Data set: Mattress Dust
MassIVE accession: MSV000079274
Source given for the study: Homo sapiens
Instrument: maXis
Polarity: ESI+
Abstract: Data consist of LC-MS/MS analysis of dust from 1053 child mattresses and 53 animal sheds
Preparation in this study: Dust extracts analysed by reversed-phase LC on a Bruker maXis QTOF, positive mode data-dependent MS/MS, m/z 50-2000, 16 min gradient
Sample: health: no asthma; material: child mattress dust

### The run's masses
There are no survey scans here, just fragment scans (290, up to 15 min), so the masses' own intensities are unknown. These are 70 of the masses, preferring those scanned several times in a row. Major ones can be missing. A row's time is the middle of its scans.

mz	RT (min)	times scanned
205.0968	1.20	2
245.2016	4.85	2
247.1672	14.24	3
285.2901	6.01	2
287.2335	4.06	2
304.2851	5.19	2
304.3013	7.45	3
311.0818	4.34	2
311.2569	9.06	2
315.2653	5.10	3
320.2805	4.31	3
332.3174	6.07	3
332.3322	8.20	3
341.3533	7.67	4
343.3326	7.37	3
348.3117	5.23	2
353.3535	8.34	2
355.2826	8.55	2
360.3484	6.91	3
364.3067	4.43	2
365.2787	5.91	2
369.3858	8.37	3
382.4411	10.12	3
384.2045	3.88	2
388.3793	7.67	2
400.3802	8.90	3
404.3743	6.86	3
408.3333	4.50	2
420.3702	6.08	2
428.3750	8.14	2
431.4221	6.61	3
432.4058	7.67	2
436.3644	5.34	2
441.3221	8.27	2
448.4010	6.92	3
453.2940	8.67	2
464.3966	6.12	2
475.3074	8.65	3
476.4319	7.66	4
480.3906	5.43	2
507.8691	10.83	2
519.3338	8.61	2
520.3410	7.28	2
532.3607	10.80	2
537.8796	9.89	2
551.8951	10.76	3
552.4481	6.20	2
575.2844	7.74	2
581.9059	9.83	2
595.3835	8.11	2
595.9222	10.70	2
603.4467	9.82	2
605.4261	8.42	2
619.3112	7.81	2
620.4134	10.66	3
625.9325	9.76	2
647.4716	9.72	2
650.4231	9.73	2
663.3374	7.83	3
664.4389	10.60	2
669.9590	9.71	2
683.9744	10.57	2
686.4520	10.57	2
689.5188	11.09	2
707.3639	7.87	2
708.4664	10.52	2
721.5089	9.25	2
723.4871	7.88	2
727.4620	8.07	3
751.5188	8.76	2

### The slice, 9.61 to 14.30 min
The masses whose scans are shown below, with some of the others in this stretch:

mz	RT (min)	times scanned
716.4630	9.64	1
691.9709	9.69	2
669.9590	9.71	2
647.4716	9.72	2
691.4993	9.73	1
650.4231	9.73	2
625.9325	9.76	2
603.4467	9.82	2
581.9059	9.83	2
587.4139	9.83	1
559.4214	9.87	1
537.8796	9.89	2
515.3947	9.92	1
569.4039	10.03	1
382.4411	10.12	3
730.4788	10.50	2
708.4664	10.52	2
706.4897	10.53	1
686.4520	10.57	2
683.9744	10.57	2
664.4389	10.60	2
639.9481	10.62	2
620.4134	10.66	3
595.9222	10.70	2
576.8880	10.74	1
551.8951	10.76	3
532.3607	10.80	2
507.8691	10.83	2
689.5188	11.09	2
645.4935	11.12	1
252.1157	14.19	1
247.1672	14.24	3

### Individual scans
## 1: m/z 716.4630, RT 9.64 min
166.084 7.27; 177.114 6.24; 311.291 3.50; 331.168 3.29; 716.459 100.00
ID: Ion formula probably C34H70NO12S+. A better scan would help confirm this. Confidence 0.73.
Fragment ions:
- m/z 311.291 C20H39O2+
- m/z 331.168 C23H23O2+
- m/z 716.459 precursor

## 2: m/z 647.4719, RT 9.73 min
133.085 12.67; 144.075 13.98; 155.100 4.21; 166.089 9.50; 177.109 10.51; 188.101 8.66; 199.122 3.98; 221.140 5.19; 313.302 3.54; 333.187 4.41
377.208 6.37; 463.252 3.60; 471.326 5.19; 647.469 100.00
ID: Ion formula probably C33H68NaO10+. Another ion of the same compound would help confirm this.

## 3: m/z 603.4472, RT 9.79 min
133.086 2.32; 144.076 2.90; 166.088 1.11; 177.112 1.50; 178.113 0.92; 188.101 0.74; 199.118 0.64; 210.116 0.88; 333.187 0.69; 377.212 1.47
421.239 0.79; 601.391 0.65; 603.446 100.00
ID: Ion formula probably C31H64NaO9+. A better scan would help confirm this.

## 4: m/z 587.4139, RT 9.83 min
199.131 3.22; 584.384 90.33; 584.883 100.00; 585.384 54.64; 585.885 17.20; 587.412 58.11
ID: Ion formula C30H60NaO9+; adduct and structure open. Another ion of the same compound would help confirm this. Much of the strong signal is not assigned to this ion.

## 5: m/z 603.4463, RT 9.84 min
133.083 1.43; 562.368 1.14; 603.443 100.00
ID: Ion formula probably C31H64NaO9+. A better scan would help confirm this.

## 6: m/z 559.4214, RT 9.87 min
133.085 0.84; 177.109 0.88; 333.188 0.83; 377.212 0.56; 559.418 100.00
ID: Ion formula probably C29H60NaO8+. Another ion of the same compound would help confirm this. Confidence 0.66.
Fragment ions:
- m/z 333.188 C14H30NaO7+
- m/z 377.212 C16H34NaO8+
- m/z 559.418 precursor

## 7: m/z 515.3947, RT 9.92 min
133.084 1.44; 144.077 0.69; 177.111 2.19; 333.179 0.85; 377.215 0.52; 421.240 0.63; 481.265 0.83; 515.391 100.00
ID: Tentatively CCCCCCCCCCCCCCCOCCOCCOCCOCCOCCOCCO or a related isomer (C27H56O7, [M+Na]+). Confidence 0.52. Likely class: Organooxygen compounds. Another ion of the same compound would help confirm this.

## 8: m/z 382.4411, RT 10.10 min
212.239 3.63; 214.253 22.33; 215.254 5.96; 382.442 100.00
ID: Tentatively Didodecyl-dimethylammonium, CCCCCCCCCCCC[N+](C)(C)CCCCCCCCCCCC or a related isomer (C26H56N, [M]+). Confidence 0.53.
Possible structures for C26H56N [M]+ (probability):
- Didodecyl-dimethylammonium, CCCCCCCCCCCC[N+](C)(C)CCCCCCCCCCCC, p=0.46
- none of these, p=0.54
Fragment ions:
- m/z 212.239 C14H30N+
- m/z 214.253 C14H32N+
- m/z 382.442 precursor

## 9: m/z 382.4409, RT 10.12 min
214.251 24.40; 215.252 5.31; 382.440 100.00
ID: Tentatively Didodecyl-dimethylammonium, CCCCCCCCCCCC[N+](C)(C)CCCCCCCCCCCC or a related isomer (C26H56N, [M]+). Confidence 0.53.
Possible structures for C26H56N [M]+ (probability):
- Didodecyl-dimethylammonium, CCCCCCCCCCCC[N+](C)(C)CCCCCCCCCCCC, p=0.46
- none of these, p=0.54
Fragment ions:
- m/z 214.251 C14H32N+
- m/z 382.440 precursor

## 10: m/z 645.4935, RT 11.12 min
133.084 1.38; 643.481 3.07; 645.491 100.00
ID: Ion formula probably C34H70NaO9+.

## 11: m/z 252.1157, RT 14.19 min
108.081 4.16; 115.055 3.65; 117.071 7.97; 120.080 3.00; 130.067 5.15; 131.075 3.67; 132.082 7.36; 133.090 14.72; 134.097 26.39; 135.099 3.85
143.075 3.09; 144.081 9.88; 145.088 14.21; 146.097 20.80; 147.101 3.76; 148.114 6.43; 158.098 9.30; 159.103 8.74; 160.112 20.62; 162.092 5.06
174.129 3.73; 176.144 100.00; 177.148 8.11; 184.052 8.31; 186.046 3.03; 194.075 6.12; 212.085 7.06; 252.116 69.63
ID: Candidate ion formulas, none certain: C12H18N3OS+ 0.41.

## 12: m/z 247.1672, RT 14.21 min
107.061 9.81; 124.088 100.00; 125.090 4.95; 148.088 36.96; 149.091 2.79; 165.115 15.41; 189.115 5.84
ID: Ion formula probably C12H19N6+. Confidence 0.74.
Fragment ions:
- m/z 107.061 C6H7N2+
- m/z 124.088 C6H10N3+
- m/z 148.088 C8H10N3+
- m/z 165.115 C8H13N4+
- m/z 189.115 C10H13N4+

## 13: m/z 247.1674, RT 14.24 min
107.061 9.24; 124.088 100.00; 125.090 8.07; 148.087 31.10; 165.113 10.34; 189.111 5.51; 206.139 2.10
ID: Ion formula probably C12H19N6+. Confidence 0.74.
Fragment ions:
- m/z 107.061 C6H7N2+
- m/z 124.088 C6H10N3+
- m/z 148.087 C8H10N3+
- m/z 165.113 C8H13N4+
- m/z 189.111 C10H13N4+

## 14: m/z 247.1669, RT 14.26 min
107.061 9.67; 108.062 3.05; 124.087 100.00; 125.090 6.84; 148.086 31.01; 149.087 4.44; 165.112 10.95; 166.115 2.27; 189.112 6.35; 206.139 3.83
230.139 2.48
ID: Ion formula probably C12H19N6+. Confidence 0.74.
Fragment ions:
- m/z 107.061 C6H7N2+
- m/z 124.087 C6H10N3+
- m/z 148.086 C8H10N3+
- m/z 165.112 C8H13N4+
- m/z 189.112 C10H13N4+

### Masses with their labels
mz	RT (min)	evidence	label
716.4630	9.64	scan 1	tentatively C34H70NO12S+
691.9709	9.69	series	likely a PEG-type polymer or detergent, in a series with steps of C2H4O
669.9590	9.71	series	likely a PEG-type polymer or detergent, in a series with steps of C2H4O
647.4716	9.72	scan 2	tentatively C33H68NaO10+, in a PEG-type series, so probably a contaminant
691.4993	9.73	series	likely a PEG-type polymer or detergent, in a series with steps of C2H4O
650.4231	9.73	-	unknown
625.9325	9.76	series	likely a PEG-type polymer or detergent, in a series with steps of C2H4O
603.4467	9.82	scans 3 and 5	tentatively C31H64NaO9+, in a PEG-type series, so probably a contaminant
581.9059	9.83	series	likely a PEG-type polymer or detergent, in a series with steps of C2H4O
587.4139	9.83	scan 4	probably C30H60NaO9+ (the spectrum may be mixed)
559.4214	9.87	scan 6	tentatively C29H60NaO8+, in a PEG-type series, so probably a contaminant
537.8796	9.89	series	likely a PEG-type polymer or detergent, in a series with steps of C2H4O
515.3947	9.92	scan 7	tentatively CCCCCCCCCCCCCCCOCCOCCOCCOCCOCCOCCO or an isomer, C27H56O7 [M+Na]+, usually a lab contaminant
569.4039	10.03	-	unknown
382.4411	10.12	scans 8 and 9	tentatively Didodecyl-dimethylammonium or an isomer, C26H56N [M]+, usually a lab contaminant
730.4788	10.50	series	likely a PEG-type polymer or detergent, in a series with steps of C2H4O
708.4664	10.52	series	likely a PEG-type polymer or detergent, in a series with steps of C2H4O
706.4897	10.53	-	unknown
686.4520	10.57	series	likely a PEG-type polymer or detergent, in a series with steps of C2H4O
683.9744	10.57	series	likely a PEG-type polymer or detergent, in a series with steps of C2H4O
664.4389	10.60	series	likely a PEG-type polymer or detergent, in a series with steps of C2H4O
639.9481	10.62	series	likely a PEG-type polymer or detergent, in a series with steps of C2H4O
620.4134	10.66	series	likely a PEG-type polymer or detergent, in a series with steps of C2H4O
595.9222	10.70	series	likely a PEG-type polymer or detergent, in a series with steps of C2H4O
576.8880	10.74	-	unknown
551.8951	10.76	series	likely a PEG-type polymer or detergent, in a series with steps of C2H4O
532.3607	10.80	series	likely a PEG-type polymer or detergent, in a series with steps of C2H4O
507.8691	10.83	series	likely a PEG-type polymer or detergent, in a series with steps of C2H4O
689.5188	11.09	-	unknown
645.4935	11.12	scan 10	tentatively C34H70NaO9+
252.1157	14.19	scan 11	unknown
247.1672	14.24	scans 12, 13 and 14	tentatively C12H19N6+